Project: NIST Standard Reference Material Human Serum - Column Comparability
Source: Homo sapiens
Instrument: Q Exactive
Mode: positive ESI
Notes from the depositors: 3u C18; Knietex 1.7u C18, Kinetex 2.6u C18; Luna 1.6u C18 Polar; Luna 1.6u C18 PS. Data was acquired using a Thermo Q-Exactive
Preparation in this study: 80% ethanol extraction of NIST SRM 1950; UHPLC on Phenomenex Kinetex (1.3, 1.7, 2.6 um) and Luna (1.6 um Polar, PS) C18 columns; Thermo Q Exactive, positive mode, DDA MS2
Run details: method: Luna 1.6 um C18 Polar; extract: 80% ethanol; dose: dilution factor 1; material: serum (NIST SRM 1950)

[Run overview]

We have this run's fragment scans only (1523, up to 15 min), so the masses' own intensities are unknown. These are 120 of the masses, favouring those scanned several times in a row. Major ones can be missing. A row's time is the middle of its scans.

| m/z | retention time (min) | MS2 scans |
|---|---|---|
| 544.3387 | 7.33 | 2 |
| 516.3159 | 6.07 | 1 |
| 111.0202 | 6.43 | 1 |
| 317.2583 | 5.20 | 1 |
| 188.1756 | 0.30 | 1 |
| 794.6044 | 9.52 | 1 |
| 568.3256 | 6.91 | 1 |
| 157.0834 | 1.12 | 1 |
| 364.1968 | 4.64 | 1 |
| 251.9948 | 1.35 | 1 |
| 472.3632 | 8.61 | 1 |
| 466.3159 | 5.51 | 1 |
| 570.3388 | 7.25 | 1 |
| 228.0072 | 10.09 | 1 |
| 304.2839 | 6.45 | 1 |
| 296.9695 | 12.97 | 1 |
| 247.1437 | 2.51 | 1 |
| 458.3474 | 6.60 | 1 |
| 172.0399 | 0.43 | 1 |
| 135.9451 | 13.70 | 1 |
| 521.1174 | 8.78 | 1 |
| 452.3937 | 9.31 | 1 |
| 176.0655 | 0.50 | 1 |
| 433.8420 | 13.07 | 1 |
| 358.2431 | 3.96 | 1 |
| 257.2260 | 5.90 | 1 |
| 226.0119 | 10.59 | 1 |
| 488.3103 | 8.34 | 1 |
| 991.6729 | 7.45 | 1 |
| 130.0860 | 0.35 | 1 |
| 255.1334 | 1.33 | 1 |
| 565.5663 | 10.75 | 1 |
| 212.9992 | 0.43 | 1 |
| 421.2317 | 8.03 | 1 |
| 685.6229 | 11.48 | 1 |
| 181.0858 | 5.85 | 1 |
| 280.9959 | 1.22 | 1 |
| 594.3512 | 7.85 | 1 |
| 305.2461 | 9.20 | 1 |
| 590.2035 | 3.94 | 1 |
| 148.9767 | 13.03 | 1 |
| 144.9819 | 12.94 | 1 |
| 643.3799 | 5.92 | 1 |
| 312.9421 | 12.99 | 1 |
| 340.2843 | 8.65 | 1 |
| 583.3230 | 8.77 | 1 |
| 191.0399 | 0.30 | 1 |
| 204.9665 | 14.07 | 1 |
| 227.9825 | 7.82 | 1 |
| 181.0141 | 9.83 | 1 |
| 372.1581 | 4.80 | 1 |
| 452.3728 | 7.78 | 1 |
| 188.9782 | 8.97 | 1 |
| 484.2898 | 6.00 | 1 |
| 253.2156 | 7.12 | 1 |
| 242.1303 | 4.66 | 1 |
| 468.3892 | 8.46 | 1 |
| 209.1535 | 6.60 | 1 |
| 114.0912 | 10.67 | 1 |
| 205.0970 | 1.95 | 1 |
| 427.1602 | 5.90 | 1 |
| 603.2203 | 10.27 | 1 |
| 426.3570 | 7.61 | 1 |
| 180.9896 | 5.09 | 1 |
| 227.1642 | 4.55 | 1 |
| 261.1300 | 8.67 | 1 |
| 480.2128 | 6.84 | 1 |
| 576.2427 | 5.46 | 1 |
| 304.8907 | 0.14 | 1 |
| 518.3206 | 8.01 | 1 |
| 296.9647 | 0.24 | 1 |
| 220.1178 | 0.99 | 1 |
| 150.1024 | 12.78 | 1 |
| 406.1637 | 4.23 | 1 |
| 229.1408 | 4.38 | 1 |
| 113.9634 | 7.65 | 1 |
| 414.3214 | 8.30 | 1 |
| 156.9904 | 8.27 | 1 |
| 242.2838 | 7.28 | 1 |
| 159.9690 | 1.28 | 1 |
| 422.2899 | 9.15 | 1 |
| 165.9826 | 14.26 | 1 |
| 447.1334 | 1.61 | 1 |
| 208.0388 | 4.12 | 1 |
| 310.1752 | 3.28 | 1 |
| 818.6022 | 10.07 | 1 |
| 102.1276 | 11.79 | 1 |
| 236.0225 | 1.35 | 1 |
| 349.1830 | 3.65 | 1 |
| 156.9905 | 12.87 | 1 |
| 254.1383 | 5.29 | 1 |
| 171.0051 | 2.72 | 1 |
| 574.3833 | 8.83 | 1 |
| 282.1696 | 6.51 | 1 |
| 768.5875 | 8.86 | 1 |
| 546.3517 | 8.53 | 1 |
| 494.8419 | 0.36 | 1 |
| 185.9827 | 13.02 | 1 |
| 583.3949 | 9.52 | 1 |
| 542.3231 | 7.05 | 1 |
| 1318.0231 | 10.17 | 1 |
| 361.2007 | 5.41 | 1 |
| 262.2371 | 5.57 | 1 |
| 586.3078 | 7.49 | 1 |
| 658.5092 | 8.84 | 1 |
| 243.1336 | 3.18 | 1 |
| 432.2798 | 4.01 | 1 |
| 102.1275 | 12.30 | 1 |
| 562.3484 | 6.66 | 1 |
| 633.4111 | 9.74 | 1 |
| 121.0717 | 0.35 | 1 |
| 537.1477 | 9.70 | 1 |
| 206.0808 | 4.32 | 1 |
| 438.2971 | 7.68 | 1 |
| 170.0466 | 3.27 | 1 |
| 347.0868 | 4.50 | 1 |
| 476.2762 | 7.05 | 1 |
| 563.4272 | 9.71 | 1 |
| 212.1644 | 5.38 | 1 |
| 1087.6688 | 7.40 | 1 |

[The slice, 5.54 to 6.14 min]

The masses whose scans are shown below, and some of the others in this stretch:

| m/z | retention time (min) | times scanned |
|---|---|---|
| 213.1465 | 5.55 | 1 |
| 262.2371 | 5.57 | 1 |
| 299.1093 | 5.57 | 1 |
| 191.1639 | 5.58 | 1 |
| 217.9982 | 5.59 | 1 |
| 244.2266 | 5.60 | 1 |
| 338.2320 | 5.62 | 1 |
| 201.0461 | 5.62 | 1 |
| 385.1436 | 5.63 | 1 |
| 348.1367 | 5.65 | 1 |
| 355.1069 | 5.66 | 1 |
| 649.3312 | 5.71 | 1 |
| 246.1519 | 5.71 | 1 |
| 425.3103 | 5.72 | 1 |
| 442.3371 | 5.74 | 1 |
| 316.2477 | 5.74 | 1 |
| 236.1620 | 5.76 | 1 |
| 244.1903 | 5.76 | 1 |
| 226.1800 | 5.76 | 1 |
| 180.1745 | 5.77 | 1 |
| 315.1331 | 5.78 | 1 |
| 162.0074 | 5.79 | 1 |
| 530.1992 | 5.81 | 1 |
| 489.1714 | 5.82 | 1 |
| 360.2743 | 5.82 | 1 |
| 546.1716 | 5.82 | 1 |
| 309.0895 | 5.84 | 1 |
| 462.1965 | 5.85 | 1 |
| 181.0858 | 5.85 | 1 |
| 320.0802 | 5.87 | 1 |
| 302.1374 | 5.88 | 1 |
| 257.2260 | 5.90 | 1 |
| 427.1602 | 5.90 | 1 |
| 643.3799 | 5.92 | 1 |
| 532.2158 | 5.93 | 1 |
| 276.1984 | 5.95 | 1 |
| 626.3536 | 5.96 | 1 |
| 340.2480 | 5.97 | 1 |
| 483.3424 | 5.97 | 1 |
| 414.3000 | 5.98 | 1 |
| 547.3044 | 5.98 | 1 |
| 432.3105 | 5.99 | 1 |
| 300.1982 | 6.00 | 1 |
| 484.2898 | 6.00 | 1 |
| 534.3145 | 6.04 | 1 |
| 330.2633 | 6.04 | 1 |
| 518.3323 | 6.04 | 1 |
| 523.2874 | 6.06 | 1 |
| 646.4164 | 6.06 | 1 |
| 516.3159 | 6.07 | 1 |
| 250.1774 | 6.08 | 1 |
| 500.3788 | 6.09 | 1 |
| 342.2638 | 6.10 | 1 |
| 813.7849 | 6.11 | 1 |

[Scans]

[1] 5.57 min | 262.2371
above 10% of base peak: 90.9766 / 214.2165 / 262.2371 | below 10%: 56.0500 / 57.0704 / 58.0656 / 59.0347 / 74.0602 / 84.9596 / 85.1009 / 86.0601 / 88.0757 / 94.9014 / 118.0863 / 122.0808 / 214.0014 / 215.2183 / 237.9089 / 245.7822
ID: The ion is C14H32NO3+.
Assigned peaks:
- 58.0656: C3H8N+
- 74.0602: C3H8NO+
- 85.1009: C6H13+
- 88.0757: C4H10NO+
- 118.0863: C5H12NO2+
- 122.0808: C4H12NO3+
- 214.2165: C13H28NO+
- 262.2371: C14H32NO3+ precursor
Structure candidates for C14H32NO3 [M]+, most likely first:
- CCCCCCCCCC[N+](O)(CCO)CCO (in silico): 0.15
- something else: 0.85

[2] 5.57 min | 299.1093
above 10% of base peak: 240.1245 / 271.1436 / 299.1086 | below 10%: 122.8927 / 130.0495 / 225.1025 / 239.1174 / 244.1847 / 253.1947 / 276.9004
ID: The ion is C12H20NaO7+. This ion alone may not settle the call.

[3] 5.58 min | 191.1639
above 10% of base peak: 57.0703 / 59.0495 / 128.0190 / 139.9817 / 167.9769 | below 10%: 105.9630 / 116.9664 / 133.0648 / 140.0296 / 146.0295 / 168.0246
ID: C10H23O3+; most likely C10H22O3 as [M+H]+. No structure assigned.
Assigned peaks:
- 57.0703: C4H9+
- 59.0495: C3H7O+
Structure candidates for C10H22O3 [M+H]+, most likely first:
- 1-(1-butoxypropan-2-yloxy)propan-2-ol, CCCCOCC(C)OCC(C)O: 0.21
- 3-(3-butoxypropoxy)propan-1-ol, CCCCOCCCOCCCO (in silico): 0.05
- 2-(2-butoxypropoxy)propan-1-ol, CCCCOC(C)COC(C)CO: 0.04
- something else: 0.70

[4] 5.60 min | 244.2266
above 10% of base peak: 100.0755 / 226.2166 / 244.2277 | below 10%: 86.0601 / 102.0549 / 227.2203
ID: C14H30NO2+; most likely C14H29NO2 as [M+H]+. No structure assigned.
Assigned peaks:
- 86.0601: C4H8NO+
- 100.0755: C5H10NO+
- 102.0549: C4H8NO2+
- 226.2166: C14H28NO+
- 244.2277: C14H30NO2+ precursor

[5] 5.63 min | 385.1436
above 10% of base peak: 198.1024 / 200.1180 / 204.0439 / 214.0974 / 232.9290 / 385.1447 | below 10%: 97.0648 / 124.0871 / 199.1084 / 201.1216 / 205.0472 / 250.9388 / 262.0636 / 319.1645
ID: C18H21N6O2S+; most likely C18H20N6O2S as [M+H]+. No structure assigned. Class: Benzene and substituted derivatives.
Assigned peaks:
- 124.0871: C6H10N3+
- 200.1180: C12H14N3+
- 214.0974: C12H12N3O+
- 385.1447: C18H21N6O2S+ precursor
Structure candidates for C18H20N6O2S [M+H]+, most likely first:
- Cc1cc(C)nc(Nc2ccc(S(=O)(=O)Nc3nc(C)cc(C)n3)cc2)n1 (in silico): 0.23
- something else: 0.77

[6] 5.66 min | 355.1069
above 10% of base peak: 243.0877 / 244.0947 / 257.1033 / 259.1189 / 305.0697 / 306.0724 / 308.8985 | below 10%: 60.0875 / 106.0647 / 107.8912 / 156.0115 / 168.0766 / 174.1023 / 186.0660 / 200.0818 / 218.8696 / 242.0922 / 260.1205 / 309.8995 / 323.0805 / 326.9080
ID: C14H19N4O5S+; most likely C14H18N4O5S as [M+H]+. No structure assigned.
Assigned peaks:
- 168.0766: C7H10N3O2+
- 186.0660: C10H8N3O+
- 200.0818: C11H10N3O+
- 243.0877: C12H11N4O2+
- 244.0947: C12H12N4O2+•
- 257.1033: C13H13N4O2+
- 259.1189: C13H15N4O2+
- 305.0697: C13H13N4O3S+
- 323.0805: C13H15N4O4S+

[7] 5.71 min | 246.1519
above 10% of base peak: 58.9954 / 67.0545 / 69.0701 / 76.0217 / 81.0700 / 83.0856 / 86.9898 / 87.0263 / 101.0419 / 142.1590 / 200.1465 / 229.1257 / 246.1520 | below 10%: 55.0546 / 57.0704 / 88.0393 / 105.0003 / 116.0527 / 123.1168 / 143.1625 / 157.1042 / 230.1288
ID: Likely 2-octyl-1,3-thiazolidine-4-carboxylic acid, CCCCCCCCC1NC(C(=O)O)CS1 (C12H23NO2S, [M+H]+). Class: Carboxylic acids and derivatives.
Assigned peaks:
- 55.0546: C4H7+
- 57.0704: C4H9+ (piece *CCCC)
- 58.9954: C2H3S+
- 67.0545: C5H7+
- 69.0701: C5H9+
- 76.0217: C2H6NS+
- 81.0700: C6H9+
- 83.0856: C6H11+
- 86.9898: C3H3OS+
- 87.0263: C4H7S+
- 88.0393: C3H6NO2+
- 101.0419: C5H9S+
- 105.0003: C3H5O2S+
- 116.0527: C5H10NS+
- 123.1168: C9H15+
- 142.1590: C9H20N+
- 157.1042: C9H17S+
- 200.1465: C11H22NS+
- 229.1257: C12H21O2S+
- 246.1520: C12H24NO2S+ precursor
Structure candidates for C12H23NO2S [M+H]+, most likely first:
- 2-octyl-1,3-thiazolidine-4-carboxylic acid, CCCCCCCCC1NC(C(=O)O)CS1: 0.70
- something else: 0.30

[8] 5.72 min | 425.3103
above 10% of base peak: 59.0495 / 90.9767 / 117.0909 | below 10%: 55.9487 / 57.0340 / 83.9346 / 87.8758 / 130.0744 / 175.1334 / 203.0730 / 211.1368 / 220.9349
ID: [M+H]+ of C21H44O8: PPG (7), CC(O)COC(C)COC(C)COC(C)COC(C)COC(C)COC(C)CO. Class: Organooxygen compounds.
Assigned peaks:
- 57.0340: C3H5O+
- 59.0495: C3H7O+
- 117.0909: C6H13O2+
- 175.1334: C9H19O3+
Structure candidates for C21H44O8 [M+H]+, most likely first:
- PPG (7), CC(O)COC(C)COC(C)COC(C)COC(C)COC(C)COC(C)CO: 0.94
- something else: 0.06

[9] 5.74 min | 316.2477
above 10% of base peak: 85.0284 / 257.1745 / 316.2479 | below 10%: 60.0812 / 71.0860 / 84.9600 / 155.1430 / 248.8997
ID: Lipid CAR 10:0 (C17H33NO4, [M+H]+), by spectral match.
Assigned peaks:
- 60.0812: C3H10N+
- 71.0860: C5H11+
- 85.0284: C4H5O2+
- 155.1430: C10H19O+
- 257.1745: C14H25O4+
- 316.2479: C17H34NO4+ precursor

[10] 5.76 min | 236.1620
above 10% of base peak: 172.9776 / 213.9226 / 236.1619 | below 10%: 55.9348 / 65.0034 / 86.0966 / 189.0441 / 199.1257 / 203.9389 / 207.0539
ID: Likely inorganic or metal-containing ion. This scan alone may not settle the call.

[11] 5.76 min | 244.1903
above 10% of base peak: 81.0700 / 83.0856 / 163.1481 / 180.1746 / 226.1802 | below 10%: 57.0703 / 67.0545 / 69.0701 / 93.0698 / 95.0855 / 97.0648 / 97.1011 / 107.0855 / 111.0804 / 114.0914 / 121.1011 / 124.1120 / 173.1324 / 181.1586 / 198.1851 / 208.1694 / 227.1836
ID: C13H26NO3+; most likely C13H25NO3 as [M+H]+. No structure assigned.
Assigned peaks:
- 69.0701: C5H9+
- 81.0700: C6H9+
- 83.0856: C6H11+
- 95.0855: C7H11+
- 97.1011: C7H13+
- 107.0855: C8H11+
- 121.1011: C9H13+
- 163.1481: C12H19+
- 173.1324: C13H17+
- 180.1746: C12H22N+
- 181.1586: C12H21O+
- 198.1851: C12H24NO+
- 208.1694: C13H22NO+
- 226.1802: C13H24NO2+
Structure candidates for C13H25NO3 [M+H]+, most likely first:
- 13-amino-13-oxotridecanoic acid, NC(=O)CCCCCCCCCCCC(=O)O (in silico): 0.21
- something else: 0.79

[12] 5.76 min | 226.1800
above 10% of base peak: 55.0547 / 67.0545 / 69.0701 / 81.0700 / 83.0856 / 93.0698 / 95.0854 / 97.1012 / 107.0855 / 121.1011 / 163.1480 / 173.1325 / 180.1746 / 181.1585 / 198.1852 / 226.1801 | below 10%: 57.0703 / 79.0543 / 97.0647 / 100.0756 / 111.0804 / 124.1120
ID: Appears at about the same time as scan 11, and the two masses fit one molecule, C13H25NO3, as [M+H]+ there and [M+H-H2O]+ here. That would make the ion C13H24NO2+.
Assigned peaks:
- 55.0547: C4H7+
- 57.0703: C4H9+
- 67.0545: C5H7+
- 69.0701: C5H9+
- 79.0543: C6H7+
- 81.0700: C6H9+
- 83.0856: C6H11+
- 93.0698: C7H9+
- 95.0854: C7H11+
- 97.0647: C6H9O+
- 97.1012: C7H13+
- 100.0756: C5H10NO+
- 107.0855: C8H11+
- 111.0804: C7H11O+
- 121.1011: C9H13+
- 124.1120: C8H14N+
- 163.1480: C12H19+
- 180.1746: C12H22N+
- 181.1585: C12H21O+
- 226.1801: C13H24NO2+ precursor

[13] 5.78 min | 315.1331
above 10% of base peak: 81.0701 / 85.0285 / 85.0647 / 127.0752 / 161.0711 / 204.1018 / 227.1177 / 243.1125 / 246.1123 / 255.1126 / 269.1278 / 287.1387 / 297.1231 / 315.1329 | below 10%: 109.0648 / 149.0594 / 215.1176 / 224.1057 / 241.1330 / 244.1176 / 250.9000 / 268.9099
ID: C17H19N2O4+; most likely C17H18N2O4 as [M+H]+. No structure assigned.
Assigned peaks:
- 81.0701: C6H9+
- 85.0285: C4H5O2+
- 85.0647: C5H9O+
- 109.0648: C7H9O+
- 127.0752: C7H11O2+
- 149.0594: C9H9O2+
- 161.0711: C9H9N2O+
- 204.1018: C12H14NO2+
- 215.1176: C13H15N2O+
- 227.1177: C14H15N2O+
- 241.1330: C15H17N2O+
- 243.1125: C14H15N2O2+
- 246.1123: C14H16NO3+
- 255.1126: C15H15N2O2+
- 269.1278: C16H17N2O2+
- 287.1387: C16H19N2O3+
- 297.1231: C17H17N2O3+
- 315.1329: C17H19N2O4+ precursor

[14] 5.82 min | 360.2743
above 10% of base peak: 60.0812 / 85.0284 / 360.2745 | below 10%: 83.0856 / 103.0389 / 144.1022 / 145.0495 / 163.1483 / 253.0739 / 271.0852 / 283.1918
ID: acylcarnitine; CAR 12:0;O; C19H37NO5; [M+H]+.
Assigned peaks:
- 60.0812: C3H10N+
- 85.0284: C4H5O2+
- 144.1022: C7H14NO2+
- 145.0495: C6H9O4+
- 360.2745: C19H38NO5+ precursor

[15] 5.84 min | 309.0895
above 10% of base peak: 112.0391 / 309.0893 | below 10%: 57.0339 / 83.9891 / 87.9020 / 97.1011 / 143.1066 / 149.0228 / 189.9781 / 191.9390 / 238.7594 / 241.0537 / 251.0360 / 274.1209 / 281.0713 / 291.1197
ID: The ion is C17H14ClN4+.

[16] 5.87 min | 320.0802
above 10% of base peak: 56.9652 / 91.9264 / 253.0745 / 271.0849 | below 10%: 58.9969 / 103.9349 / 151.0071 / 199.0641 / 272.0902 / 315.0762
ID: Likely metal adduct ion.

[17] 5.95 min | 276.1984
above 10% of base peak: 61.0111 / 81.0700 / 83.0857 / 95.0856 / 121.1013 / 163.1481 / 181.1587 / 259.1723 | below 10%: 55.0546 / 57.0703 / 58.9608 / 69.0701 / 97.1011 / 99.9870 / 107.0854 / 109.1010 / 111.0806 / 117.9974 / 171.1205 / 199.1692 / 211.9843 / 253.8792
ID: Precursor loses NH3 to 259.1723. Tentative formulas, best first: C14H30NO2S+, score 0.85. If right, neutral C14H29NO2S, [M+H]+. Under C14H30NO2S+: assigned product ions: 259.1723 C14H27O2S+, 199.1692 C12H23O2+, 181.1587 C12H21O+, 171.1205 C10H19S+, 163.1481 C12H19+, 121.1013 C9H13+, 111.0806 C7H11O+, 109.1010 C8H13+, 107.0854 C8H11+, 97.1011 C7H13+, 95.0856 C7H11+, 83.0857 C6H11+, 81.0700 C6H9+, 69.0701 C5H9+, 61.0111 C2H5S+, 57.0703 C4H9+, 55.0546 C4H7+.

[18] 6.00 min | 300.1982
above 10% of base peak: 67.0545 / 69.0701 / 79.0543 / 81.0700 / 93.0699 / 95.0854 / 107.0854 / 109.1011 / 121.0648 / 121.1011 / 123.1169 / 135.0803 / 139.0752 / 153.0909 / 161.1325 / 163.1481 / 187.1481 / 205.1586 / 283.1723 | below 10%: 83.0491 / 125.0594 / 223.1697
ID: The ion is C16H30NO2S+.
Assigned peaks:
- 67.0545: C5H7+
- 69.0701: C5H9+
- 79.0543: C6H7+
- 81.0700: C6H9+
- 83.0491: C5H7O+
- 93.0699: C7H9+
- 95.0854: C7H11+
- 107.0854: C8H11+
- 109.1011: C8H13+
- 121.0648: C8H9O+
- 121.1011: C9H13+
- 123.1169: C9H15+
- 125.0594: C7H9O2+
- 135.0803: C9H11O+
- 139.0752: C8H11O2+
- 153.0909: C9H13O2+
- 161.1325: C12H17+
- 163.1481: C12H19+
- 187.1481: C14H19+
- 205.1586: C14H21O+
- 223.1697: C14H23O2+
- 283.1723: C16H27O2S+

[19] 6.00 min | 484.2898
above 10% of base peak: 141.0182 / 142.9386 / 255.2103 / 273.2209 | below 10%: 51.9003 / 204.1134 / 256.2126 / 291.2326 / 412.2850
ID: [M+NH4]+ of C25H38O8; a weak lead is Androsterone glucuronide, CC12CCC3C(CCC4CC(OC5OC(C(=O)O)C(O)C(O)C5O)CCC43C)C1CCC2=O or something close to it.
Assigned peaks:
- 141.0182: C6H5O4+
- 255.2103: C19H27+
- 273.2209: C19H29O+
- 291.2326: C19H31O2+

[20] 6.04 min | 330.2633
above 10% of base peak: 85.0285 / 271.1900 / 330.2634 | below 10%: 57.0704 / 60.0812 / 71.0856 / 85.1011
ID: [M+H]+ of CAR 11:0, C18H35NO4 (rule-based lipid annotation). Branching and the place of the chain on the backbone are not determined.
Assigned peaks:
- 60.0812: C3H10N+
- 85.0285: C4H5O2+
- 85.1011: C6H13+
- 271.1900: C15H27O4+
- 330.2634: C18H36NO4+ precursor

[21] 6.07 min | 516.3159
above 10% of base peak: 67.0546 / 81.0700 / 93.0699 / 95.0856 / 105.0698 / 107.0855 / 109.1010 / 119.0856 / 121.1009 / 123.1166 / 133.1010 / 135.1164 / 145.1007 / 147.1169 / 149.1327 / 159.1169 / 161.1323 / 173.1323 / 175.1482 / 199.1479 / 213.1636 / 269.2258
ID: C26H46NO9+; most likely C26H42O9 as [M+NH4]+. No structure assigned.
Assigned peaks:
- 67.0546: C5H7+
- 81.0700: C6H9+
- 93.0699: C7H9+
- 95.0856: C7H11+
- 105.0698: C8H9+
- 107.0855: C8H11+
- 109.1010: C8H13+
- 119.0856: C9H11+
- 121.1009: C9H13+
- 123.1166: C9H15+
- 133.1010: C10H13+
- 135.1164: C10H15+
- 145.1007: C11H13+
- 147.1169: C11H15+
- 149.1327: C11H17+
- 159.1169: C12H15+
- 161.1323: C12H17+
- 173.1323: C13H17+
- 175.1482: C13H19+
- 199.1479: C15H19+
- 213.1636: C16H21+
- 269.2258: C20H29+

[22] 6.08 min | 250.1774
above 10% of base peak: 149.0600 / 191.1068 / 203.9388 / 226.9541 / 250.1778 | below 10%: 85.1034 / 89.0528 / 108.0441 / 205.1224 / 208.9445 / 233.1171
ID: Likely inorganic or metal-containing ion. This scan alone may not settle the call.

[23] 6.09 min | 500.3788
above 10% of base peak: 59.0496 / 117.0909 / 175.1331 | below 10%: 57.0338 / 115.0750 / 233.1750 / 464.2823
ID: Likely PPG (8), CC(O)COC(C)COC(C)COC(C)COC(C)COC(C)COC(C)COC(C)CO (C24H50O9, [M+NH4]+).
Assigned peaks:
- 57.0338: C3H5O+
- 59.0496: C3H7O+
- 117.0909: C6H13O2+
- 175.1331: C9H19O3+
- 233.1750: C12H25O4+
Structure candidates for C24H50O9 [M+NH4]+, most likely first:
- PPG (8), CC(O)COC(C)COC(C)COC(C)COC(C)COC(C)COC(C)COC(C)CO: 0.72
- CC(O)COC(C)COC(C)COC(C)COCC(C)OCC(C)OCC(C)OCC(C)O: 0.06
- something else: 0.22

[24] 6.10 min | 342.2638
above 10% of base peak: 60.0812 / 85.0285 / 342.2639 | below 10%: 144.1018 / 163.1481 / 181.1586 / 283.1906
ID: acylcarnitine; CAR 12:1; C19H35NO4; [M+H]+.
Assigned peaks:
- 60.0812: C3H10N+
- 85.0285: C4H5O2+
- 283.1906: C16H27O4+
- 342.2639: C19H36NO4+ precursor

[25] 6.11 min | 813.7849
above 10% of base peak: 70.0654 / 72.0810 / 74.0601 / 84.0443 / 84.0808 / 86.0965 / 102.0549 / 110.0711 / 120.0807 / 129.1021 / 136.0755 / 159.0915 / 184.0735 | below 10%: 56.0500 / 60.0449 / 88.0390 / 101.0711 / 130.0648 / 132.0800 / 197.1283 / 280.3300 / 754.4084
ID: Small ions: 159.0915 C10H11N2+, 136.0755 C8H10NO+, 130.0648 C9H8N+, 129.1021 C6H13N2O+, 120.0807 C8H10N+, 110.0711 C5H8N3+, 102.0549 C4H8NO2+, 101.0711 C4H9N2O+, 86.0965 C5H12N+, 84.0808 C5H10N+, 84.0443 C4H6NO+, 74.0601 C3H8NO+, 72.0810 C4H10N+, 70.0654 C4H8N+, 60.0449 C2H6NO+, 56.0500 C3H6N+. Commonly read as 159.0915 (tryptophan immonium), 136.0755 (tyrosine immonium), 120.0807 (phenylalanine immonium), though other structures fit.

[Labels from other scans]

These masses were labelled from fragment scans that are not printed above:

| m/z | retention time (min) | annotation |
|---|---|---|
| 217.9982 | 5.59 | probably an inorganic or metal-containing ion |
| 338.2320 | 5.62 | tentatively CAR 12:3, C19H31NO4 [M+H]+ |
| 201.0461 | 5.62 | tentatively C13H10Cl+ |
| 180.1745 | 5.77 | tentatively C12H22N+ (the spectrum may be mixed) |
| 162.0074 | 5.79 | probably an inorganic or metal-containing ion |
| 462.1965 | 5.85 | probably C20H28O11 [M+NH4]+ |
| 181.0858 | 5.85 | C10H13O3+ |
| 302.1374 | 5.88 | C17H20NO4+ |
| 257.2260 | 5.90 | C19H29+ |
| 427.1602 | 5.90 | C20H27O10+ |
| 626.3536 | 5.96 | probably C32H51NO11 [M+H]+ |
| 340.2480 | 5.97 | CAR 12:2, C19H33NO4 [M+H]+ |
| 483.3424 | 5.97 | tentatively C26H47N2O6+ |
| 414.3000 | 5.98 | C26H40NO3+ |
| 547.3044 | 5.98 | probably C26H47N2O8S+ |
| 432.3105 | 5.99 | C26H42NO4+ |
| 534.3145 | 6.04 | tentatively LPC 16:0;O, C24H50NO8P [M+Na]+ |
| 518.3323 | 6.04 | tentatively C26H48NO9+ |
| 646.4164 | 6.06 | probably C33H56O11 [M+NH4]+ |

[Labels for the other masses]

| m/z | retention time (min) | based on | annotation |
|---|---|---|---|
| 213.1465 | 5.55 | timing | probably [M+Na]+ of the molecule that gives 191.1639 (C10H22O3) |
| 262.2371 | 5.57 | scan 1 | C14H32NO3+ |
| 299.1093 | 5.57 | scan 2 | probably C12H20NaO7+ |
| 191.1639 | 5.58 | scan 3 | probably C10H22O3 [M+H]+ |
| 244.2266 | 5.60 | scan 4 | probably C14H29NO2 [M+H]+ |
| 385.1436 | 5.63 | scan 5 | probably C18H20N6O2S [M+H]+ |
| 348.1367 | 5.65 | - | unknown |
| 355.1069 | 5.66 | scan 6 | probably C14H18N4O5S [M+H]+ |
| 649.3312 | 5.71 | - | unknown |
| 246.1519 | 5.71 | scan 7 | likely 2-octyl-1,3-thiazolidine-4-carboxylic acid, C12H23NO2S [M+H]+ |
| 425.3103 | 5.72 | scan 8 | PPG (7), C21H44O8 [M+H]+, usually a lab contaminant |
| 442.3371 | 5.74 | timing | probably [M+NH4]+ of the molecule that gives 425.3103 (PPG (7)), usually a lab contaminant |
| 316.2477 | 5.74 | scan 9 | putatively CAR 10:0, C17H33NO4 [M+H]+ |
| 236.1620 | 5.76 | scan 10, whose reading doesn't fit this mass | unknown |
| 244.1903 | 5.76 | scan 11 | probably C13H25NO3 [M+H]+ |
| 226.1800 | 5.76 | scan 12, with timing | probably [M+H-H2O]+ of the molecule that gives 244.1903 (C13H25NO3) |
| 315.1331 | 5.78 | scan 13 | probably C17H18N2O4 [M+H]+ |
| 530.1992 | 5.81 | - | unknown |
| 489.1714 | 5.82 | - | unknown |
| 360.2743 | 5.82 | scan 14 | CAR 12:0;O, C19H37NO5 [M+H]+ |
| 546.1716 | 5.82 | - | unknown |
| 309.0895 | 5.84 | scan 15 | probably C17H14ClN4+ |
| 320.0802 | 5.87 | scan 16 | probably a metal adduct ion |
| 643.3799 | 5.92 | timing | probably [M+NH4]+ of the molecule that gives 626.3536 (C32H51NO11) |
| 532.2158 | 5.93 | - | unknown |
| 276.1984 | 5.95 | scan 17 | unknown |
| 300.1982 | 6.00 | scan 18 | C16H30NO2S+ |
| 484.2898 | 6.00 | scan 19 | tentatively Androsterone glucuronide or an isomer, C25H38O8 [M+NH4]+ |
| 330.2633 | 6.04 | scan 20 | CAR 11:0, C18H35NO4 [M+H]+ |
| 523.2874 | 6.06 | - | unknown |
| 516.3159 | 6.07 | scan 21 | probably C26H42O9 [M+NH4]+ |
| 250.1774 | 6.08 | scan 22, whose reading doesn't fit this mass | unknown |
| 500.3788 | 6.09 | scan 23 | likely PPG (8), C24H50O9 [M+NH4]+, usually a lab contaminant |
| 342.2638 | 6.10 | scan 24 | CAR 12:1, C19H35NO4 [M+H]+ |
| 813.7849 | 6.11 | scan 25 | unknown |

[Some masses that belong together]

- At 5.58 min, 2 masses probably come from one molecule, C10H22O3: 191.1639 [M+H]+ and 213.1465 [M+Na]+.
- At 5.72 min, 2 masses probably come from one molecule, PPG (7) (C21H44O8), usually a lab contaminant: 425.3103 [M+H]+ and 442.3371 [M+NH4]+.
- At 5.76 min, 2 masses probably come from one molecule, C13H25NO3: 244.1903 [M+H]+ and 226.1800 [M+H-H2O]+.
- At 5.96 min, 2 masses probably come from one molecule, C32H51NO11: 626.3536 [M+H]+ and 643.3799 [M+NH4]+.